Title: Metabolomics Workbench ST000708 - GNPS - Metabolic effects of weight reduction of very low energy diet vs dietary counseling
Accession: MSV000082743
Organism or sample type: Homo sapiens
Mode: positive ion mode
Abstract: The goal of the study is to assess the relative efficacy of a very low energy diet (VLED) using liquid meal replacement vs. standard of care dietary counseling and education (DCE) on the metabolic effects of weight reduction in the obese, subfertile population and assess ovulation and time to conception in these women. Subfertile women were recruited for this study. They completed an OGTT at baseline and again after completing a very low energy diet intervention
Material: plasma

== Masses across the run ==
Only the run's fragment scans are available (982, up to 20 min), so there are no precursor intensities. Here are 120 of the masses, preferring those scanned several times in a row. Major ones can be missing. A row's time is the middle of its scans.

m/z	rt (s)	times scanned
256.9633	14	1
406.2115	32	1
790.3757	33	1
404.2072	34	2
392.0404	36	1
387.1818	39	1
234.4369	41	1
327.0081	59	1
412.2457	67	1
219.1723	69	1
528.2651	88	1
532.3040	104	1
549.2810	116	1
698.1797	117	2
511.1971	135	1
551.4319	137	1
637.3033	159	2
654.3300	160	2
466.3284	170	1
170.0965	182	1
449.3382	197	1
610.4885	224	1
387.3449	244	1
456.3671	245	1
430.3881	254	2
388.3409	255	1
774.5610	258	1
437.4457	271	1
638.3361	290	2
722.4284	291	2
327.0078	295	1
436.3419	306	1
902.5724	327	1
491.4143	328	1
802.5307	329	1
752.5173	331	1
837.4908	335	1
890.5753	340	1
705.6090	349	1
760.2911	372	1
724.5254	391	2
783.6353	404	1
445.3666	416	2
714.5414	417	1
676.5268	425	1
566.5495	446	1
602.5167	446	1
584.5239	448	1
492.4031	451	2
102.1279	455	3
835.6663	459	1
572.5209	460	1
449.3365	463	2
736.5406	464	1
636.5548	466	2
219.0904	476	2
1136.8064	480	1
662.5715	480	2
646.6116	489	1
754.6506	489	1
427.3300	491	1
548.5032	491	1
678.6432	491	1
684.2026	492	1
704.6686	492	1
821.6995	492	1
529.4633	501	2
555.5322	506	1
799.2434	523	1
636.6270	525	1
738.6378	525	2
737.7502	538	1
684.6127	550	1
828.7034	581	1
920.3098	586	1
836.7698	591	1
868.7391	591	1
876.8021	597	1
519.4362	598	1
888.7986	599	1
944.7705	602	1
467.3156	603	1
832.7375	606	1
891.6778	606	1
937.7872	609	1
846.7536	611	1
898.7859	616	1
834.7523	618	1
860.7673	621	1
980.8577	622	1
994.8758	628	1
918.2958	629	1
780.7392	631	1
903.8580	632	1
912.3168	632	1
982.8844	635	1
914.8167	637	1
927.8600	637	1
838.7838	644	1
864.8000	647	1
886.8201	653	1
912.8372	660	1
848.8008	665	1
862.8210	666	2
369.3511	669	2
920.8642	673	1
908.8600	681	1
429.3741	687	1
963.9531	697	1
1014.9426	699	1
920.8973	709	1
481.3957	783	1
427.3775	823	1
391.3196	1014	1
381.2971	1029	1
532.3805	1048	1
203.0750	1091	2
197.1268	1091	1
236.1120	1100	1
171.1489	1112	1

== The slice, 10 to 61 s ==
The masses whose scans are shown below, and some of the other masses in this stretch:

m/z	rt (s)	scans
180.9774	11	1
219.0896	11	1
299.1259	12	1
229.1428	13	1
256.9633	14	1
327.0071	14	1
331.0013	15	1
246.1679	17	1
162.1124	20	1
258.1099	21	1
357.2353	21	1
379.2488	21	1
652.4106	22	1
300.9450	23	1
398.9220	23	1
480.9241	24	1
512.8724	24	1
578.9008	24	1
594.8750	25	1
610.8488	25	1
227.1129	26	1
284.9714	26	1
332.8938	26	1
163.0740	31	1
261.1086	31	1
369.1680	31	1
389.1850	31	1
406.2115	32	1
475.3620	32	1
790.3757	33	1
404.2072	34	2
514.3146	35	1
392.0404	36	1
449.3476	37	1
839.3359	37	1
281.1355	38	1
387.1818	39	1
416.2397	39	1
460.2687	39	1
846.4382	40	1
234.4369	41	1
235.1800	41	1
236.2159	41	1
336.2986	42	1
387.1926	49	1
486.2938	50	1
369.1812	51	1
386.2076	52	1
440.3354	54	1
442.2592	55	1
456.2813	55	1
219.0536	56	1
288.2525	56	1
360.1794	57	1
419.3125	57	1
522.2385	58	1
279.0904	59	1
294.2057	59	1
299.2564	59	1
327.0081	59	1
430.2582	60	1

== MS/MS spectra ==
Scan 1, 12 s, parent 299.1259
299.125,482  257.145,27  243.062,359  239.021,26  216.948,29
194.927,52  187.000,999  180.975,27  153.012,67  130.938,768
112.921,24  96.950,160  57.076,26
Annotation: C12H28O2PS2+; most likely C12H27O2PS2 as [M+H]+. No structure assigned. (p = 0.93).
Ranked candidates for C12H27O2PS2 [M+H]+:
  1-bis(butylsulfanyl)phosphoryloxybutane, CCCCOP(=O)(SCCCC)SCCCC 0.08
  CC(C)COP(=O)(SCC(C)C)SCC(C)C 0.08
  2-bis(butan-2-ylsulfanyl)phosphoryloxybutane, CCC(C)OP(=O)(SC(C)CC)SC(C)CC 0.03
  not listed 0.81
Annotated peaks:
  96.950 = H2O2PS+
  130.938 = H4O2PS2+
  153.012 = C4H10O2PS+
  187.000 = C4H12O2PS2+
  243.062 = C8H20O2PS2+
  299.125 = precursor

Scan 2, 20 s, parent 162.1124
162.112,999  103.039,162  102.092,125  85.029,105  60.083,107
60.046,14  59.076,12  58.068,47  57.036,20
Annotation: Composition C7H16NO3+; not identified further. (p = 1.00).
Annotated peaks:
  85.029 = C4H5O2+
  102.092 = C5H12NO+
  103.039 = C4H7O3+
  162.112 = precursor

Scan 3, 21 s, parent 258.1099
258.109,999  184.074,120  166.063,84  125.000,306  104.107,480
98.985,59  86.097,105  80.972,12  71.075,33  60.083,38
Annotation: Neutral formula C8H20NO6P ([M+H]+); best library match Glycero-3-phosphocholine, SMILES C[N+](C)(C)CCOP(=O)([O-])OCC(O)CO. Compound class: Lipids and lipid-like molecules > Glycerophospholipids.
Annotated peaks:
  98.985 = H4O4P+
  104.107 = C5H14NO+ choline
  125.000 = C2H6O4P+
  166.063 = C5H13NO3P+
  184.074 = C5H15NO4P+ phosphocholine head group
  258.109 = precursor

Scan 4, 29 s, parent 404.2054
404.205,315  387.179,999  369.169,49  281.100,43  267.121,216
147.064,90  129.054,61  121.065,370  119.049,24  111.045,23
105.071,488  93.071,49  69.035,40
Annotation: C22H30NO6+; most likely C22H26O6 as [M+NH4]+. No structure assigned. (p = 0.99).
Ranked candidates for C22H26O6 [M+NH4]+:
  Cc1ccc(C2OC3COC(c4ccc(C)cc4)OC3C(C(O)CO)O2)cc1 0.47
  Cc1cccc(C2OC3COC(c4cccc(C)c4)OC3C(C(O)CO)O2)c1 0.06
  Cc1ccccc1C1OC2COC(c3ccccc3C)OC2C(C(O)CO)O1 0.05
  Cc1ccc(C2OCC(C3OC(c4ccc(C)cc4)OC3C(O)CO)O2)cc1 0.04
  not listed 0.38
Annotated peaks:
  93.071 = C7H9+
  105.071 = C8H9+
  121.065 = C8H9O+
  129.054 = C6H9O3+
  147.064 = C6H11O4+
  267.121 = C14H19O5+
  281.100 = C14H17O6+
  369.169 = C22H25O5+
  387.179 = C22H27O6+
  404.205 = precursor

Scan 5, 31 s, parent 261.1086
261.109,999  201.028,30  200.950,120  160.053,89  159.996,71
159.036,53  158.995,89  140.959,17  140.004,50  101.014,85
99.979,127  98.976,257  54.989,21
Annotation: Composition C13H18NaO4+; not identified further. Another ion of the same compound would help confirm this.

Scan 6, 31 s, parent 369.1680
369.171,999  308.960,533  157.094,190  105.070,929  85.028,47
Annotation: Composition C22H25O5+; not identified further. A better scan would help confirm this. (p = 0.91).
Ranked candidates for C22H24O5 [M+H]+:
  Cc1ccc(COC2COC3C(OC(=O)c4ccc(C)cc4)COC23)cc1 0.10
  not listed 0.90
Annotated peaks:
  85.028 = C4H5O2+
  105.070 = C8H9+
  369.171 = precursor

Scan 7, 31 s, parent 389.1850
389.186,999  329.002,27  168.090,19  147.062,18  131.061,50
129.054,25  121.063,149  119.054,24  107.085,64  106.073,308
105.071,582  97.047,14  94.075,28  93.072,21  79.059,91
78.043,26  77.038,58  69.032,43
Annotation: Small ions: 107.085 C8H11+, 105.071 C8H9+, 77.038 C6H5+. Formula: undetermined. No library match.

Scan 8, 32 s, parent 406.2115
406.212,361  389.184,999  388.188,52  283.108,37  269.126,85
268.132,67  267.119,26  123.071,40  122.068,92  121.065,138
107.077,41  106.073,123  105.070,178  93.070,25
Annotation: Neutral losses: NH3 to 389.184. Small ions: 105.070 C8H9+. Formula: undetermined. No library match.

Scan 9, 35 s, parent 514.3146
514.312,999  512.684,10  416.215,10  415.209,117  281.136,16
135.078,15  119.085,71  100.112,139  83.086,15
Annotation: Small ions: 119.085 C9H11+, 100.112 C6H14N+. Formula: undetermined. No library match.

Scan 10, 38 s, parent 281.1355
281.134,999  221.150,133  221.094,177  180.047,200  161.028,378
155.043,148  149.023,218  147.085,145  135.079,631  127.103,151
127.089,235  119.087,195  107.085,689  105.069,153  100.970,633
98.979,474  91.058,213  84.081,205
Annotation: Small ions: 107.085 C8H11+, 105.069 C8H9+, 84.081 C5H10N+. Commonly read as 84.081 (lysine or pipecolate immonium), though other structures fit. Formula: undetermined. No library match.

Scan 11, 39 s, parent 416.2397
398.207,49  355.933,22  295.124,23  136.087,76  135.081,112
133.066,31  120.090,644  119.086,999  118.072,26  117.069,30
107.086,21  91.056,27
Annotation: Small ions: 135.081 C9H11O+, 119.086 C9H11+. Formula: undetermined. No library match.

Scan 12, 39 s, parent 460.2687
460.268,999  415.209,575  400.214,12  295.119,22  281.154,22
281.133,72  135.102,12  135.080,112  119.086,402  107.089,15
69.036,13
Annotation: Ion formula probably C26H38NO6+. (p = 0.59).
Annotated peaks:
  119.086 = C9H11+
  135.080 = C9H11O+
  415.209 = C24H31O6+
  460.268 = precursor

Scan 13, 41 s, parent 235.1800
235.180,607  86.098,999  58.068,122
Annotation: Ion formula probably C14H23N2O+. A better scan would help confirm this. Some main peaks are unassigned, so the spectrum may be mixed.

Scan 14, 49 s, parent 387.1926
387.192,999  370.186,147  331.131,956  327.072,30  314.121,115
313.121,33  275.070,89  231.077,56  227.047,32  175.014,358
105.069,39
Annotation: Ion formula probably C21H27N2O5+. A better scan would help confirm this.

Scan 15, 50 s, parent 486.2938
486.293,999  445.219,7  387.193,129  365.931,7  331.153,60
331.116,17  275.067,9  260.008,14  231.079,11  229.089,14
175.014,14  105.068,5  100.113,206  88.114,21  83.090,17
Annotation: Small ions: 100.113 C6H14N+. Ranked ion formulas (unconfirmed): C23H46NNaO6P+, score 0.13. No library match.

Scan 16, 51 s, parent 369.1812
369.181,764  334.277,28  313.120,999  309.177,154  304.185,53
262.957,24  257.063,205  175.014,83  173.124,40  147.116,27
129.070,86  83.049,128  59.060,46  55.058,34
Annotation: Ion formula probably C21H25N2O4+. A better scan would help confirm this.

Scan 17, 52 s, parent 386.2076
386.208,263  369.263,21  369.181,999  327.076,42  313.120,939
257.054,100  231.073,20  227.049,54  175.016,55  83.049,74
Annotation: Ion formula probably C19H33NO5P+. (p = 0.57).
Annotated peaks:
  83.049 = C5H7O+
  175.016 = C6H8O4P+
  313.120 = C15H22O5P+
  369.181 = C19H30O5P+
  386.208 = precursor

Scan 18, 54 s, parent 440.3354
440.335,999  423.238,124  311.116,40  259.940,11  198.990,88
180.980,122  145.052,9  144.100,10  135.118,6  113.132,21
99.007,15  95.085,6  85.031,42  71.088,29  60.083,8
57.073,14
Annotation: Small ions: 113.132 C8H17+, 99.007 C4H3O3+. Formula: undetermined. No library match.

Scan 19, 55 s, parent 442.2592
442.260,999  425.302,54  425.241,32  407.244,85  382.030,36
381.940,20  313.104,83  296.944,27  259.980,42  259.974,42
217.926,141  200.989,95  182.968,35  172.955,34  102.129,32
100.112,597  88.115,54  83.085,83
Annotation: Small ions: 100.112 C6H14N+, 83.085 C6H11+. Formula: undetermined. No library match.

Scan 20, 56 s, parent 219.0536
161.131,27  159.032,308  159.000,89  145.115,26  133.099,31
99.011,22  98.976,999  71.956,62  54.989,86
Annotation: Likely metal adduct ion. (p = 0.60)

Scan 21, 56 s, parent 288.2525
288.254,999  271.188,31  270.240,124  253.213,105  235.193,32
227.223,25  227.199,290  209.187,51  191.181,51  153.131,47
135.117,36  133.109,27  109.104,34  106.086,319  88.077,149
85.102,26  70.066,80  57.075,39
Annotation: Composition C16H34NO3+; not identified further. A better scan would help confirm this.

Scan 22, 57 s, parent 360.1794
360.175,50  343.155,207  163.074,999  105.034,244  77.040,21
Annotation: [M+NH4]+ of C20H22O5; a weak lead is Di(propylene glycol) dibenzoate, CC(COCC(C)OC(=O)c1ccccc1)OC(=O)c1ccccc1 or something close to it. (p = 0.58).
Ranked candidates for C20H22O5 [M+NH4]+:
  Di(propylene glycol) dibenzoate, CC(COCC(C)OC(=O)c1ccccc1)OC(=O)c1ccccc1 0.40
  3-(3-benzoyloxypropoxy)propyl benzoate, O=C(OCCCOCCCOC(=O)c1ccccc1)c1ccccc1 0.08
  2-(2-benzoyloxypropoxy)propyl benzoate, CC(COC(=O)c1ccccc1)OCC(C)OC(=O)c1ccccc1 0.04
  2-(1-benzoyloxypropan-2-yloxy)propyl benzoate, CC(COC(=O)c1ccccc1)OC(C)COC(=O)c1ccccc1 0.03
  not listed 0.45
Annotated peaks:
  105.034 = C7H5O+
  163.074 = C10H11O2+
  343.155 = C20H23O5+

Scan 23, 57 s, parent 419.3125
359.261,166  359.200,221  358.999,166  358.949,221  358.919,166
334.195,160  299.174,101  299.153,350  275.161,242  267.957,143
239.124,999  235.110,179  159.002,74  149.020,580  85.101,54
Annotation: Ion formula probably C24H44NaO4+.

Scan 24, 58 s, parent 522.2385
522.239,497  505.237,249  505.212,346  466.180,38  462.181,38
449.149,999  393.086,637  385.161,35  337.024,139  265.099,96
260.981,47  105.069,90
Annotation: Neutral losses: NH3 to 505.212. Small ions: 105.069 C8H9+. Ranked ion formulas (unconfirmed): C29H33FN3O5+, score 0.12; C27H37N3NaO4S+, score 0.08. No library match.

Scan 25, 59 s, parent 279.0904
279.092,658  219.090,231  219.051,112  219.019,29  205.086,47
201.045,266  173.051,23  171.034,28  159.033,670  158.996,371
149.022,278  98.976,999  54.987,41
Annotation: Likely metal adduct ion. (p = 0.62)

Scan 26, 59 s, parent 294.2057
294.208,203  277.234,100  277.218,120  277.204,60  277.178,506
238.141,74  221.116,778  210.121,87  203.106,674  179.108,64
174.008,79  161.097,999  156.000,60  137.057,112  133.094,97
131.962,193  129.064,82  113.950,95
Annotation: Ranked ion formulas (unconfirmed): C17H28NO3+, score 0.52. Under C17H28NO3+: assigned ions: 221.116 C13H17O3+, 161.097 C11H13O+. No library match.

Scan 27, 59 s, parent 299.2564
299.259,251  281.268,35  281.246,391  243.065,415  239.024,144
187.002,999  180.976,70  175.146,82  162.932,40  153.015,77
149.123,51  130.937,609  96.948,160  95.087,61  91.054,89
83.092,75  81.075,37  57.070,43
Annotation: Ion formula probably C18H35O3+. A better scan would help confirm this. Some main peaks are unassigned, so the spectrum may be mixed.

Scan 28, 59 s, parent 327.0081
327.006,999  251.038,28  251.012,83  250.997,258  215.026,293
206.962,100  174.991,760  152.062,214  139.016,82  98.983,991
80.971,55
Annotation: C9H19Cl3O4P+; most likely C9H18Cl3O4P as [M+H]+. No structure assigned. (p = 0.84). Class: Organic phosphoric acids and derivatives.
Ranked candidates for C9H18Cl3O4P [M+H]+:
  Tris(1-chloro-2-propyl)phosphate, CC(CCl)OP(=O)(OC(C)CCl)OC(C)CCl 0.14
  Tris(3-chloropropyl) phosphate, O=P(OCCCCl)(OCCCCl)OCCCCl 0.03
  not listed 0.83
Annotated peaks:
  174.991 = C3H9ClO4P+
  327.006 = precursor

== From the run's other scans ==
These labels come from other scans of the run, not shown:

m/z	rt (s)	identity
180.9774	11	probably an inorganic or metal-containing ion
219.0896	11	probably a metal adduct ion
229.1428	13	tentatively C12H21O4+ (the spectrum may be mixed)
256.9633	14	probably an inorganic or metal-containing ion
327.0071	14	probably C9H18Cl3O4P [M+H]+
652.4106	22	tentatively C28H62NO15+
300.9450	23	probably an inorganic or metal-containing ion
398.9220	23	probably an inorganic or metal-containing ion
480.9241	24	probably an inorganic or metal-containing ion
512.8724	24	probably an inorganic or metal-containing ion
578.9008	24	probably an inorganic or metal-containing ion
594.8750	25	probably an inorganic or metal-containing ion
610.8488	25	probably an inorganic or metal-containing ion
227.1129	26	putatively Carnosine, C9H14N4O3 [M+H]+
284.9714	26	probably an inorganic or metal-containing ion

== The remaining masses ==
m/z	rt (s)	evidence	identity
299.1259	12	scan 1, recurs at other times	probably C12H27O2PS2 [M+H]+ (perhaps background, or a peak's tail)
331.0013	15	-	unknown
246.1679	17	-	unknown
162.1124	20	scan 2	C7H16NO3+
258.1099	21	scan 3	putatively Glycero-3-phosphocholine, C8H20NO6P [M+H]+
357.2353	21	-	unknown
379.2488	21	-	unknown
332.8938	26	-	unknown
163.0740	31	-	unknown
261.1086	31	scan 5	probably C13H18NaO4+
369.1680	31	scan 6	probably C22H25O5+
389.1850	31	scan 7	unknown
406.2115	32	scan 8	unknown
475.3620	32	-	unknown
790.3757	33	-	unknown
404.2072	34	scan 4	probably C22H26O6 [M+NH4]+
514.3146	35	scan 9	unknown
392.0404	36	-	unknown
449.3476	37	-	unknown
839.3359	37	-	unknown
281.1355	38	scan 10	unknown
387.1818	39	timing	probably [M+H]+ of the molecule that gives 404.2072 (C22H26O6)
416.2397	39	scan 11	unknown
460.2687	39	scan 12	tentatively C26H38NO6+
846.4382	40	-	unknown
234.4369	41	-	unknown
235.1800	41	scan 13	tentatively C14H23N2O+ (the spectrum may be mixed)
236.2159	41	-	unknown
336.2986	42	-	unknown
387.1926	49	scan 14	tentatively C21H27N2O5+
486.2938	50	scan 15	unknown
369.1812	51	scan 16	tentatively C21H25N2O4+
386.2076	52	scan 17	tentatively C19H33NO5P+
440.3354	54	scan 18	unknown
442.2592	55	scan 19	unknown
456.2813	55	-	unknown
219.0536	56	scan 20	probably a metal adduct ion
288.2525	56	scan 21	probably C16H34NO3+
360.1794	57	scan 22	tentatively Di(propylene glycol) dibenzoate or an isomer, C20H22O5 [M+NH4]+, usually a lab contaminant
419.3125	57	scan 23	tentatively C24H44NaO4+
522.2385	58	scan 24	unknown
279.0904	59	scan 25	probably a metal adduct ion
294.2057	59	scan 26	unknown
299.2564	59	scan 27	tentatively C18H35O3+ (the spectrum may be mixed)
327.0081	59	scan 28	probably C9H18Cl3O4P [M+H]+
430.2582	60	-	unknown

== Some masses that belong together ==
- At 34 s, 2 masses probably come from one molecule, C22H26O6: 404.2072 [M+NH4]+ and 387.1818 [M+H]+.